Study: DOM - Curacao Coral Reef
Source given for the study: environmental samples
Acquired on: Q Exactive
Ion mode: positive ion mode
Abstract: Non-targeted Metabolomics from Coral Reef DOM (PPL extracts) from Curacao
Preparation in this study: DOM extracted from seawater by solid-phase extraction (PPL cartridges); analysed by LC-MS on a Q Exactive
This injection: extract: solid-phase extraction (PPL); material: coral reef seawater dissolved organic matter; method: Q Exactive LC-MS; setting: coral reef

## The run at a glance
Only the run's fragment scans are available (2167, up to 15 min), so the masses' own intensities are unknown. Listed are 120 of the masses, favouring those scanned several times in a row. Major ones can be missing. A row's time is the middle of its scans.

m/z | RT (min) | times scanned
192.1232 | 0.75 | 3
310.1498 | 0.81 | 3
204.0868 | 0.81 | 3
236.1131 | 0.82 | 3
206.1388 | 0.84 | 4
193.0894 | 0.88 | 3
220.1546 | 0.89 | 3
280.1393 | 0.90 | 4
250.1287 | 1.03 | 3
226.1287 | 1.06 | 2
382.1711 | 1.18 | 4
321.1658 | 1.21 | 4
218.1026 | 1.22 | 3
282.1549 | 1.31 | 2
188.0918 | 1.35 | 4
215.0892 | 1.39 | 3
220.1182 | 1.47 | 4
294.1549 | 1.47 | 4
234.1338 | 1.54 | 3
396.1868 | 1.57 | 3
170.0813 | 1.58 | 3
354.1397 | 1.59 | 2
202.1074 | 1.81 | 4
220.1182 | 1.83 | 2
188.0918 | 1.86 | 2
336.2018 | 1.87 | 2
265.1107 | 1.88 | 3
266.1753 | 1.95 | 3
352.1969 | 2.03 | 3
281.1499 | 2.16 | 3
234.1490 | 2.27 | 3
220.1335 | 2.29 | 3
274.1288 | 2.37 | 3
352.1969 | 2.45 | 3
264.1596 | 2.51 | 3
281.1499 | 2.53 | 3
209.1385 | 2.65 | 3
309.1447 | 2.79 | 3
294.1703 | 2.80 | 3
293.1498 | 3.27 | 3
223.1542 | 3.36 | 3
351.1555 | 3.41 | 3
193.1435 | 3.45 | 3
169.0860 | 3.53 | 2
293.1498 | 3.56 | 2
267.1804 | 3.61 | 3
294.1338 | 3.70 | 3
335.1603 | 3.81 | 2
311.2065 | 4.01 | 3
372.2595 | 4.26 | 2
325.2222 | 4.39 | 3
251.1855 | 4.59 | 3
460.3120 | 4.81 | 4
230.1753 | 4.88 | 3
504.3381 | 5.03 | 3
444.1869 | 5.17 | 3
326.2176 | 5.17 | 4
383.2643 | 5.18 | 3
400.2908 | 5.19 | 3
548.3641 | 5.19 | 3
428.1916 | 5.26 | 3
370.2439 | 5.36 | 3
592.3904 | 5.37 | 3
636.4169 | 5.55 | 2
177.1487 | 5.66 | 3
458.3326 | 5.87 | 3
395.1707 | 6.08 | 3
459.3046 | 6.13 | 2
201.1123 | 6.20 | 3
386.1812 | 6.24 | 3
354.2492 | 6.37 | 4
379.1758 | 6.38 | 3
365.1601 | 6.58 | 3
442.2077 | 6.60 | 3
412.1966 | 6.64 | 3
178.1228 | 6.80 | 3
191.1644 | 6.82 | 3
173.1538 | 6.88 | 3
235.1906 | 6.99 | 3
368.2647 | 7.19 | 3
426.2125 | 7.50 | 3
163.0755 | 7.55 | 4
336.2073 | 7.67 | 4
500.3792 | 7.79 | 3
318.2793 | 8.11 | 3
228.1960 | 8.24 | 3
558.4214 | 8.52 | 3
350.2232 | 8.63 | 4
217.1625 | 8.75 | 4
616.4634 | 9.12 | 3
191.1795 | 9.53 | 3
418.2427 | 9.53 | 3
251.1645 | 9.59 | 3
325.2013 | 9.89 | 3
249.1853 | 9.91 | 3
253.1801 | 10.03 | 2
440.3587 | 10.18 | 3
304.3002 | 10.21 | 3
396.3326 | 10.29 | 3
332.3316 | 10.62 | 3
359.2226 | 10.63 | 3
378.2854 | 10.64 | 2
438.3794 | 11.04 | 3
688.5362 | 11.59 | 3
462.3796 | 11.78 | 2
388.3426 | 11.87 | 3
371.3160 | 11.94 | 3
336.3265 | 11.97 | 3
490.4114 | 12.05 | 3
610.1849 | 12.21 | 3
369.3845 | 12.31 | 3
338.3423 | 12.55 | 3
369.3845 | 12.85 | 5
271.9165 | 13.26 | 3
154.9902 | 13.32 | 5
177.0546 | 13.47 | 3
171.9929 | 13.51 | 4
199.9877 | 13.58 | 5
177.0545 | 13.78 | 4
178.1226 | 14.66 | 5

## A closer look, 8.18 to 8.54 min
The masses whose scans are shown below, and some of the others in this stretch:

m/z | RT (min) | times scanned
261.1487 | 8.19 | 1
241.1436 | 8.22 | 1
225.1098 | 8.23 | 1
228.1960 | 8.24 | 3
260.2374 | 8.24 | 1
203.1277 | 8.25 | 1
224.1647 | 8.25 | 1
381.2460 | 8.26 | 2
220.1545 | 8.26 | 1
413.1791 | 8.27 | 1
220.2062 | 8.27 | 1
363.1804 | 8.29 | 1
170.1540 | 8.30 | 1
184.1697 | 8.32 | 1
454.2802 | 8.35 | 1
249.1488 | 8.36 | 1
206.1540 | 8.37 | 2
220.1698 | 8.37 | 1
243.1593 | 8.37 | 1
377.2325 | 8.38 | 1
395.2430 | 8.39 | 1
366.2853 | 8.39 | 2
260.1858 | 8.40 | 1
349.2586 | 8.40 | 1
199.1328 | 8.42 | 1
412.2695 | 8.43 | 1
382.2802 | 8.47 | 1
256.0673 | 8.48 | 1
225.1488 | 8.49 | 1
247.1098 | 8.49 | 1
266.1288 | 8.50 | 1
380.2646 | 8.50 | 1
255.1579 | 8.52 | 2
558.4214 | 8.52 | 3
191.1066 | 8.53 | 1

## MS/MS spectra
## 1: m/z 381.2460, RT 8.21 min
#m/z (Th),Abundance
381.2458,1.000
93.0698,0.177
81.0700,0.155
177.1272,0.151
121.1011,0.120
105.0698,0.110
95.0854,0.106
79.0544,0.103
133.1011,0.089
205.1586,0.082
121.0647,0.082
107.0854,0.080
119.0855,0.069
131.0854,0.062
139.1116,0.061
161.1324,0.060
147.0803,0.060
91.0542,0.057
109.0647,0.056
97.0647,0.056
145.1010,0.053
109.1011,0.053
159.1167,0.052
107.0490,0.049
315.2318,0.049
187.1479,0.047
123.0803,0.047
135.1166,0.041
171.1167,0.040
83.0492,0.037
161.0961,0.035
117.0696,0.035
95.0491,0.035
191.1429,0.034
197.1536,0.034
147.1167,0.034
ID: Tentative formulas, best first: C22H37O3S+, score 0.59. Assuming C22H37O3S+: assigned ions: 315.2318 C21H31O2+, 205.1586 C14H21O+, 197.1536 C12H21O2+, 191.1429 C13H19O+, 187.1479 C14H19+, 177.1272 C12H17O+, 171.1167 C13H15+, 161.1324 C12H17+, 161.0961 C11H13O+, 159.1167 C12H15+, 147.1167 C11H15+, 147.0803 C10H11O+, 145.1010 C11H13+, 139.1116 C9H15O+, 135.1166 C10H15+, 133.1011 C10H13+, 131.0854 C10H11+, 123.0803 C8H11O+, 121.1011 C9H13+, 121.0647 C8H9O+, 119.0855 C9H11+, 117.0696 C9H9+, 109.1011 C8H13+, 109.0647 C7H9O+, 107.0854 C8H11+, 107.0490 C7H7O+, 105.0698 C8H9+, 97.0647 C6H9O+, 95.0854 C7H11+, 95.0491 C6H7O+, 93.0698 C7H9+, 91.0542 C7H7+, 83.0492 C5H7O+, 81.0700 C6H9+, 79.0544 C6H7+. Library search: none.

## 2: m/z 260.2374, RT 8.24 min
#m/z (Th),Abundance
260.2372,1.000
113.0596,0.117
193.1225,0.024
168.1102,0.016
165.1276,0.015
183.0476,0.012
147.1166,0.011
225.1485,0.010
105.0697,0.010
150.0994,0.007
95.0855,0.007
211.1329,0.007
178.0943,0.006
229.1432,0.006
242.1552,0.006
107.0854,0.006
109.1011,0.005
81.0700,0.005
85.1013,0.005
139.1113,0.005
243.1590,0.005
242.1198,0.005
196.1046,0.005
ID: Fragments with one fitting formula: 147.1166 C11H15+, 105.0697 C8H9+, 95.0855 C7H11+. No formula scored well. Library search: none.

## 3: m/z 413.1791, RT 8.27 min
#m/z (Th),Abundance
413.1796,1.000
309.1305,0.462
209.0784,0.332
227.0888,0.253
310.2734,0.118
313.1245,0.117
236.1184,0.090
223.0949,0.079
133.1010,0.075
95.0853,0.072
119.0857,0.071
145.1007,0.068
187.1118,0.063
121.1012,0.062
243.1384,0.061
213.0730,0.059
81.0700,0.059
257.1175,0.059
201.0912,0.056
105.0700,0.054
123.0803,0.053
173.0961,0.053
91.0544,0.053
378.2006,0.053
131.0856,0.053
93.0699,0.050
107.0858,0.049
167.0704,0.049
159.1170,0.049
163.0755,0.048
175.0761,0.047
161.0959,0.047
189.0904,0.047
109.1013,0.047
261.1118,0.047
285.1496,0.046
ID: Ion C18H30NaO9+, likely [M+Na]+ of C18H30O9; structure open. Confidence 0.90.
Annotated peaks:
  m/z 81.0700 C6H9+
  m/z 91.0544 C7H7+
  m/z 93.0699 C7H9+
  m/z 95.0853 C7H11+
  m/z 105.0700 C8H9+
  m/z 107.0858 C8H11+
  m/z 109.1013 C8H13+
  m/z 119.0857 C9H11+
  m/z 121.1012 C9H13+
  m/z 123.0803 C8H11O+
  m/z 131.0856 C10H11+
  m/z 133.1010 C10H13+
  m/z 145.1007 C11H13+
  m/z 159.1170 C12H15+
  m/z 161.0959 C11H13O+
  m/z 163.0755 C10H11O2+
  m/z 167.0704 C9H11O3+
  m/z 173.0961 C12H13O+
  m/z 175.0761 C11H11O2+
  m/z 187.1118 C13H15O+
  m/z 189.0904 C12H13O2+
  m/z 201.0912 C13H13O2+
  m/z 209.0784 C9H14NaO4+
  m/z 213.0730 C8H14NaO5+
  m/z 223.0949 C10H16NaO4+
  m/z 227.0888 C9H16NaO5+
  m/z 243.1384 C16H19O2+
  m/z 257.1175 C16H17O3+
  m/z 261.1118 C15H17O4+
  m/z 309.1305 C14H22NaO6+
  m/z 413.1796 C18H30NaO9+ (precursor)

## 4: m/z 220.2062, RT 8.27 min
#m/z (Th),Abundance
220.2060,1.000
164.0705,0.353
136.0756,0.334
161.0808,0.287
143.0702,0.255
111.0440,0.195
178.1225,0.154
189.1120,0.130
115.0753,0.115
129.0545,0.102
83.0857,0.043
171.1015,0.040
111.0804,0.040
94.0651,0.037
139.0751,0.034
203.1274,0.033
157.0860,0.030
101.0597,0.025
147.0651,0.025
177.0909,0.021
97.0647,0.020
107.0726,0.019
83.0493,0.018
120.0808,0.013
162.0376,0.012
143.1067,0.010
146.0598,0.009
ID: Fragments with one fitting formula: 94.0651 C6H8N+, 83.0857 C6H11+. No formula scored well. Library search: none.

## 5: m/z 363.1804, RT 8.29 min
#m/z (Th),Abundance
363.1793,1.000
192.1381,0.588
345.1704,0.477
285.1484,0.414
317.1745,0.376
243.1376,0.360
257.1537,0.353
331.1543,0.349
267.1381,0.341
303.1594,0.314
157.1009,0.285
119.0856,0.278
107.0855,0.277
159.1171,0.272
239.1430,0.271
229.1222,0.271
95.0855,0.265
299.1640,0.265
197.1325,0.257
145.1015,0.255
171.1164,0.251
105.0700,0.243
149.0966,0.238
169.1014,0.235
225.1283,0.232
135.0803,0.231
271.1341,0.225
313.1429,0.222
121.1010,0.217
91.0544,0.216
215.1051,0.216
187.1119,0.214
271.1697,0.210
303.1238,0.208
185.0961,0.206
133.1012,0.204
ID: Ion C20H27O6+, likely [M+H]+ of C20H26O6; structure open. Confidence 0.71.
Annotated peaks:
  m/z 91.0544 C7H7+
  m/z 95.0855 C7H11+
  m/z 105.0700 C8H9+
  m/z 107.0855 C8H11+
  m/z 119.0856 C9H11+
  m/z 121.1010 C9H13+
  m/z 133.1012 C10H13+
  m/z 135.0803 C9H11O+
  m/z 145.1015 C11H13+
  m/z 149.0966 C10H13O+
  m/z 157.1009 C12H13+
  m/z 159.1171 C12H15+
  m/z 169.1014 C13H13+
  m/z 171.1164 C13H15+
  m/z 185.0961 C13H13O+
  m/z 187.1119 C13H15O+
  m/z 197.1325 C15H17+
  m/z 225.1283 C16H17O+
  m/z 229.1222 C15H17O2+
  m/z 239.1430 C17H19O+
  m/z 243.1376 C16H19O2+
  m/z 257.1537 C17H21O2+
  m/z 267.1381 C18H19O2+
  m/z 271.1697 C18H23O2+
  m/z 285.1484 C18H21O3+
  m/z 299.1640 C19H23O3+
  m/z 303.1594 C18H23O4+
  m/z 313.1429 C19H21O4+
  m/z 317.1745 C19H25O4+
  m/z 331.1543 C19H23O5+
  m/z 345.1704 C20H25O5+
  m/z 363.1793 C20H27O6+ (precursor)

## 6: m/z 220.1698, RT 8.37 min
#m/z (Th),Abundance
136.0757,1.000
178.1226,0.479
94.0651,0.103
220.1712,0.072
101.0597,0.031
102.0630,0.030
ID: Likely N-[2,6-di(propan-2-yl)phenyl]acetamide, CC(=O)Nc1c(C(C)C)cccc1C(C)C (C14H21NO, [M+H]+). Confidence 0.77. Likely class: Benzene and substituted derivatives.
Annotated peaks:
  m/z 94.0651 C6H8N+
  m/z 136.0757 C8H10NO+
  m/z 178.1226 C11H16NO+
  m/z 220.1712 C14H22NO+ (precursor)
Chance of each structure for C14H21NO [M+H]+:
  0.77 N-[2,6-di(propan-2-yl)phenyl]acetamide, CC(=O)Nc1c(C(C)C)cccc1C(C)C
  0.23 other

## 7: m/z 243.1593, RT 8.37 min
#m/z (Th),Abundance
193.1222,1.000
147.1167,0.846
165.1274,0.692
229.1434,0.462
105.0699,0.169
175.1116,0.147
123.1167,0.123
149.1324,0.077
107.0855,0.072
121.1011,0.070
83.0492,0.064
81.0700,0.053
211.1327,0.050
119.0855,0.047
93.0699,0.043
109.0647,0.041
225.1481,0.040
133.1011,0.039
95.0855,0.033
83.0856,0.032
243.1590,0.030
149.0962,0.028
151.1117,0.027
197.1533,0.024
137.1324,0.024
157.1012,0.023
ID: The ion is C13H23O4+. Confidence 1.00.
Annotated peaks:
  m/z 81.0700 C6H9+
  m/z 83.0492 C5H7O+
  m/z 93.0699 C7H9+
  m/z 105.0699 C8H9+
  m/z 107.0855 C8H11+
  m/z 109.0647 C7H9O+
  m/z 119.0855 C9H11+
  m/z 121.1011 C9H13+
  m/z 123.1167 C9H15+
  m/z 147.1167 C11H15+
  m/z 149.1324 C11H17+
  m/z 165.1274 C11H17O+
  m/z 175.1116 C12H15O+
  m/z 193.1222 C12H17O2+
  m/z 211.1327 C12H19O3+
  m/z 229.1434 C12H21O4+
  m/z 243.1590 C13H23O4+ (precursor)

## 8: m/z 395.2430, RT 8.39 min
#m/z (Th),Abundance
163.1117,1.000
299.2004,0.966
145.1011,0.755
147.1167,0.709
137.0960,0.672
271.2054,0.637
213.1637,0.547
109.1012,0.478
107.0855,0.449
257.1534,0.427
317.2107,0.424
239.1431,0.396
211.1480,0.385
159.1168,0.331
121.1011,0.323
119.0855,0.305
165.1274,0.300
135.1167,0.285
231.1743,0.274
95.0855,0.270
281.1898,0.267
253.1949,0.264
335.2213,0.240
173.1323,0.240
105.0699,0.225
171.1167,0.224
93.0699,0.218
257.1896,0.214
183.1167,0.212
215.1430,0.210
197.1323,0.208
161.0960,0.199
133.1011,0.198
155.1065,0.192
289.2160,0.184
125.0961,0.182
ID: Ion C22H35O6+, likely [M+H]+ of C22H34O6; structure open. Confidence 0.92.
Annotated peaks:
  m/z 93.0699 C7H9+
  m/z 95.0855 C7H11+
  m/z 105.0699 C8H9+
  m/z 107.0855 C8H11+
  m/z 109.1012 C8H13+
  m/z 119.0855 C9H11+
  m/z 121.1011 C9H13+
  m/z 125.0961 C8H13O+
  m/z 133.1011 C10H13+
  m/z 135.1167 C10H15+
  m/z 137.0960 C9H13O+
  m/z 145.1011 C11H13+
  m/z 147.1167 C11H15+
  m/z 155.1065 C9H15O2+
  m/z 159.1168 C12H15+
  m/z 161.0960 C11H13O+
  m/z 163.1117 C11H15O+
  m/z 165.1274 C11H17O+
  m/z 171.1167 C13H15+
  m/z 173.1323 C13H17+
  m/z 183.1167 C14H15+
  m/z 197.1323 C15H17+
  m/z 211.1480 C16H19+
  m/z 213.1637 C16H21+
  m/z 215.1430 C15H19O+
  m/z 231.1743 C16H23O+
  m/z 253.1949 C19H25+
  m/z 257.1896 C18H25O+
  m/z 271.2054 C19H27O+
  m/z 281.1898 C20H25O+
  m/z 289.2160 C19H29O2+
  m/z 299.2004 C20H27O2+
  m/z 317.2107 C20H29O3+
  m/z 335.2213 C20H31O4+

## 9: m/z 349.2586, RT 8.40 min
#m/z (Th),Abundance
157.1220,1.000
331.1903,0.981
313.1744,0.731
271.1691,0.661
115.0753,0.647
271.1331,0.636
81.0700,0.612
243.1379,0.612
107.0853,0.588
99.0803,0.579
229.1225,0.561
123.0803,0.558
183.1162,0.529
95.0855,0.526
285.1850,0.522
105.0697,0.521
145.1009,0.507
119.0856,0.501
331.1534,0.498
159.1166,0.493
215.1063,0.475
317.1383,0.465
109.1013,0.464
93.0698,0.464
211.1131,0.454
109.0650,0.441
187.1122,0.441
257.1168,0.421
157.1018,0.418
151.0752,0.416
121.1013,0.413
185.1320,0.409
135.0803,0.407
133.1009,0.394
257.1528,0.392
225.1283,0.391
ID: The ion is C18H37O6+. This ion alone may not settle the call. Confidence 0.95.
Annotated peaks:
  m/z 81.0700 C6H9+
  m/z 93.0698 C7H9+
  m/z 95.0855 C7H11+
  m/z 99.0803 C6H11O+
  m/z 105.0697 C8H9+
  m/z 107.0853 C8H11+
  m/z 109.0650 C7H9O+
  m/z 109.1013 C8H13+
  m/z 115.0753 C6H11O2+
  m/z 119.0856 C9H11+
  m/z 121.1013 C9H13+
  m/z 123.0803 C8H11O+
  m/z 133.1009 C10H13+
  m/z 135.0803 C9H11O+
  m/z 145.1009 C11H13+
  m/z 151.0752 C9H11O2+
  m/z 157.1018 C12H13+
  m/z 157.1220 C9H17O2+
  m/z 159.1166 C12H15+
  m/z 183.1162 C14H15+
  m/z 185.1320 C14H17+
  m/z 187.1122 C13H15O+

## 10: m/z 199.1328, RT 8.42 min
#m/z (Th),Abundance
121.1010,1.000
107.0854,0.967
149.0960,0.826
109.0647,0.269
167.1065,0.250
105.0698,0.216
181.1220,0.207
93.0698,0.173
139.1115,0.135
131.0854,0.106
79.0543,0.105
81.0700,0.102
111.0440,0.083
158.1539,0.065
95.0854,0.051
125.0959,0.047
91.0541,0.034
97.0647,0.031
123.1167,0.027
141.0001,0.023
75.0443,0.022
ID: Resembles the [M+H]+ spectrum of Methyl jasmonate (CCC=CCC1C(=O)CCC1CC(=O)OC, m/z 225.1485); the precursor differs by -C2H2. 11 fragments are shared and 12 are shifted. Likely C11H18O3, observed as [M+H]+. Treat the relationship as a lead only.
Annotated peaks:
  m/z 79.0543 C6H7+
  m/z 81.0700 C6H9+
  m/z 91.0541 C7H7+
  m/z 93.0698 C7H9+
  m/z 95.0854 C7H11+
  m/z 97.0647 C6H9O+
  m/z 105.0698 C8H9+
  m/z 107.0854 C8H11+
  m/z 109.0647 C7H9O+
  m/z 111.0440 C6H7O2+
  m/z 121.1010 C9H13+
  m/z 123.1167 C9H15+
  m/z 125.0959 C8H13O+
  m/z 131.0854 C10H11+
  m/z 139.1115 C9H15O+
  m/z 149.0960 C10H13O+
  m/z 167.1065 C10H15O2+
  m/z 181.1220 C11H17O2+

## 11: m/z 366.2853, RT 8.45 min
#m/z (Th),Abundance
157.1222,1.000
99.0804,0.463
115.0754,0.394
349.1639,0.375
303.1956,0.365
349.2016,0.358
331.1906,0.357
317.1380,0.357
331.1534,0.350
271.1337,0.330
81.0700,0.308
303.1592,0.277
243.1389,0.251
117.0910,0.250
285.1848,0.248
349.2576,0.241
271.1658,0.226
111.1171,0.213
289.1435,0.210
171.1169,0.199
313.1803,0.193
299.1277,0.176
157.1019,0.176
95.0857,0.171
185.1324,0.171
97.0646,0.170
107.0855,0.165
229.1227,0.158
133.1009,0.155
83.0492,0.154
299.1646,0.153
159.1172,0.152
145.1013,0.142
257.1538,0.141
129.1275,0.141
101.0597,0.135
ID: Ion C18H40NO6+, likely [M+NH4]+ of C18H36O6; structure open. Confidence 0.80.
Annotated peaks:
  m/z 81.0700 C6H9+
  m/z 83.0492 C5H7O+
  m/z 95.0857 C7H11+
  m/z 97.0646 C6H9O+
  m/z 99.0804 C6H11O+
  m/z 101.0597 C5H9O2+
  m/z 107.0855 C8H11+
  m/z 111.1171 C8H15+
  m/z 115.0754 C6H11O2+
  m/z 117.0910 C6H13O2+
  m/z 129.1275 C8H17O+
  m/z 133.1009 C10H13+
  m/z 145.1013 C11H13+
  m/z 157.1019 C12H13+
  m/z 157.1222 C9H17O2+
  m/z 159.1172 C12H15+
  m/z 171.1169 C13H15+
  m/z 185.1324 C14H17+
  m/z 349.2576 C18H37O6+

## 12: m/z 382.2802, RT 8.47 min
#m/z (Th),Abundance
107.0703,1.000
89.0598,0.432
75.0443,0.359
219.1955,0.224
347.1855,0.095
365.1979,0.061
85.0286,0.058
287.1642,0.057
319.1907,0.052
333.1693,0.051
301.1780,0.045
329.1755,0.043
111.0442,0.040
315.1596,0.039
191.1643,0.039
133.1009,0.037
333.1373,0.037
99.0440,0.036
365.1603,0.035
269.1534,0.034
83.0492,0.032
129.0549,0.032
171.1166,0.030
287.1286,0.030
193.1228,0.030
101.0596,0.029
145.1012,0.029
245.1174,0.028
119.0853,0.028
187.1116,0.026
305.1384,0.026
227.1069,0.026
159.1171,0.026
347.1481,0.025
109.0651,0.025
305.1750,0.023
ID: Tentative composition C18H40NO7+. Confidence 0.81.
Annotated peaks:
  m/z 75.0443 C3H7O2+
  m/z 85.0286 C4H5O2+
  m/z 89.0598 C4H9O2+
  m/z 107.0703 C4H11O3+
  m/z 111.0442 C6H7O2+
  m/z 219.1955 C12H27O3+

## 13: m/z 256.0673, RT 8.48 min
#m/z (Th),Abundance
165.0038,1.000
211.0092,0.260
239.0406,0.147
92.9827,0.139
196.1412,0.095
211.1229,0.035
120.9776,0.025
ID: Ion C8H18NO4S2+, likely [M+NH4]+ of C8H14O4S2; structure open. Confidence 0.99. Likely class: Carboxylic acids and derivatives.
Annotated peaks:
  m/z 92.9827 C2H5S2+
  m/z 165.0038 C5H9O2S2+
  m/z 211.0092 C6H11O4S2+
  m/z 239.0406 C8H15O4S2+
Chance of each structure for C8H14O4S2 [M+NH4]+:
  0.31 ethyl 2-[(2-ethoxy-2-oxoethyl)disulfanyl]acetate, CCOC(=O)CSSCC(=O)OCC
  0.69 other

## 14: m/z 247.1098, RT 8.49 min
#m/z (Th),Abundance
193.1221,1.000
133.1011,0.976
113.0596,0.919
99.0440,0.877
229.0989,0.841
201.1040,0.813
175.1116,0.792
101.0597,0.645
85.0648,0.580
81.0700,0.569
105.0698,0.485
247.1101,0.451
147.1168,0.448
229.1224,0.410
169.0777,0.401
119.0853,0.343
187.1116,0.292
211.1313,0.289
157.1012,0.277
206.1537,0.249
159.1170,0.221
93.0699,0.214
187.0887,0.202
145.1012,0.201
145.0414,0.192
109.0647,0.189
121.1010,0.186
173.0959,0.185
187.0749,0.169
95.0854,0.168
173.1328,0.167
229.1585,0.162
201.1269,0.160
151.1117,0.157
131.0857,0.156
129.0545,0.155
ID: Neutral losses: H2O to 229.0989, CH2O2 to 201.1040, C2H4O2 to 187.0887. Fragments with one fitting formula: 159.1170 C12H15+, 157.1012 C12H13+, 151.1117 C10H15O+, 145.1012 C11H13+, 133.1011 C10H13+, 131.0857 C10H11+, 129.0545 C6H9O3+, 121.1010 C9H13+, 119.0853 C9H11+, 113.0596 C6H9O2+, 109.0647 C7H9O+, 105.0698 C8H9+, 101.0597 C5H9O2+, 99.0440 C5H7O2+, 95.0854 C7H11+, 93.0699 C7H9+, 85.0648 C5H9O+, 81.0700 C6H9+. Tentative formulas, best first: C12H20ClO3+, score 0.28. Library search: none.

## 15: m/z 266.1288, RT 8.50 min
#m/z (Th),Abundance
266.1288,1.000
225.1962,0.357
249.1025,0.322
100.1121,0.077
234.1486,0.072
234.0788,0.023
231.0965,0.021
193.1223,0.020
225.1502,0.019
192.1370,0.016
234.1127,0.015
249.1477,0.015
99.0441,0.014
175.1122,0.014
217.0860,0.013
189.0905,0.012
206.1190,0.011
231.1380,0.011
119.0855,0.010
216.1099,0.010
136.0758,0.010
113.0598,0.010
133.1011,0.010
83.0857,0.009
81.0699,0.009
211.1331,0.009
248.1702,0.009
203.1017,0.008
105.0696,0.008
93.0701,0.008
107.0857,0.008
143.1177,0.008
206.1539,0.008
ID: Tentative composition C16H16N3O+.

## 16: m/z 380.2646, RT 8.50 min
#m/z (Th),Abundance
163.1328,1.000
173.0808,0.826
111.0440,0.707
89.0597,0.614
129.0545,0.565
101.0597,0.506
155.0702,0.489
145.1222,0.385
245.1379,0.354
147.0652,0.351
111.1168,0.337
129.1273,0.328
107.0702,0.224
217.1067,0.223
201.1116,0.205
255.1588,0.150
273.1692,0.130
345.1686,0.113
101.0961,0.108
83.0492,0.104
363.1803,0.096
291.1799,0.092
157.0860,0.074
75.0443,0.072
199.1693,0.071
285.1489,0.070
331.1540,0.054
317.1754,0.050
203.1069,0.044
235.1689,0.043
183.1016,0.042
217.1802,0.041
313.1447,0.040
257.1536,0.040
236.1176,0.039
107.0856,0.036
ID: Ion C18H38NO7+, likely [M+NH4]+ of C18H34O7; structure open. Confidence 0.98.
Annotated peaks:
  m/z 75.0443 C3H7O2+
  m/z 83.0492 C5H7O+
  m/z 89.0597 C4H9O2+
  m/z 101.0597 C5H9O2+
  m/z 101.0961 C6H13O+
  m/z 107.0702 C4H11O3+
  m/z 111.0440 C6H7O2+
  m/z 111.1168 C8H15+
  m/z 129.0545 C6H9O3+
  m/z 129.1273 C8H17O+
  m/z 145.1222 C8H17O2+
  m/z 147.0652 C6H11O4+
  m/z 155.0702 C8H11O3+
  m/z 157.0860 C8H13O3+
  m/z 163.1328 C8H19O3+
  m/z 173.0808 C8H13O4+
  m/z 183.1016 C10H15O3+
  m/z 199.1693 C12H23O2+
  m/z 201.1116 C10H17O4+
  m/z 203.1069 C13H15O2+
  m/z 217.1802 C12H25O3+
  m/z 235.1689 C15H23O2+
  m/z 291.1799 C14H27O6+

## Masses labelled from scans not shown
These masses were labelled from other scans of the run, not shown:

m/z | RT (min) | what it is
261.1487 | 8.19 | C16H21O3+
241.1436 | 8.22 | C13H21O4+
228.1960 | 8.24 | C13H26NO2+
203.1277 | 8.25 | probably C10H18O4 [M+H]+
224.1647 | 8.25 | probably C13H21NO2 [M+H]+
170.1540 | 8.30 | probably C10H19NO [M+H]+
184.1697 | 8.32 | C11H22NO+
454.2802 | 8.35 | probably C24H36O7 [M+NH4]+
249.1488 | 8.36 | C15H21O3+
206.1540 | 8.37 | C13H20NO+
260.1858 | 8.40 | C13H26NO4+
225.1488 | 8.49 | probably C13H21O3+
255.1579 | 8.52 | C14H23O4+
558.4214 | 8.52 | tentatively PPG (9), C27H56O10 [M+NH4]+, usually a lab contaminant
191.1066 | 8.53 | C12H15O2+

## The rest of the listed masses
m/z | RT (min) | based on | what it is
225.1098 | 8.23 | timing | probably [M+Na]+ of the molecule that gives 203.1277 (C10H18O4)
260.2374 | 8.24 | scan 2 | not assigned
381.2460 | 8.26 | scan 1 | not assigned
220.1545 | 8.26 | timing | probably [M+NH4]+ of the molecule that gives 203.1277 (C10H18O4)
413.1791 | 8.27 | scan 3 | probably C18H30O9 [M+Na]+
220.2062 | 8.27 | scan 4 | not assigned
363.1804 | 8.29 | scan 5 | probably C20H26O6 [M+H]+
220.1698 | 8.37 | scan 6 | likely N-[2,6-di(propan-2-yl)phenyl]acetamide, C14H21NO [M+H]+
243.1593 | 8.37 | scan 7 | C13H23O4+
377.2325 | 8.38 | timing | probably [M+H-H2O]+ of the molecule that gives 395.2430 (C22H34O6)
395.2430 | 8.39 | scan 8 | probably C22H34O6 [M+H]+
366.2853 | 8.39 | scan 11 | probably C18H36O6 [M+NH4]+
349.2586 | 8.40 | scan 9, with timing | probably [M+H]+ of the molecule that gives 366.2853 (C18H36O6)
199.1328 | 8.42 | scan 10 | probably C11H18O3 [M+H]+
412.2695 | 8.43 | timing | probably [M+NH4]+ of the molecule that gives 395.2430 (C22H34O6)
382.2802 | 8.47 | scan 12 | tentatively C18H40NO7+
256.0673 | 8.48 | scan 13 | probably C8H14O4S2 [M+NH4]+
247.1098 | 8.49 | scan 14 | not assigned
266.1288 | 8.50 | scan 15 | tentatively C16H16N3O+
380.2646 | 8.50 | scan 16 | probably C18H34O7 [M+NH4]+

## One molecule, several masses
- At 8.25 min, 3 masses probably come from one molecule, C10H18O4: 203.1277 [M+H]+, 225.1098 [M+Na]+ and 220.1545 [M+NH4]+.
- At 8.39 min, 3 masses probably come from one molecule, C22H34O6: 395.2430 [M+H]+, 412.2695 [M+NH4]+ and 377.2325 [M+H-H2O]+.
- At 8.39 min, 2 masses probably come from one molecule, C18H36O6: 366.2853 [M+NH4]+ and 349.2586 [M+H]+.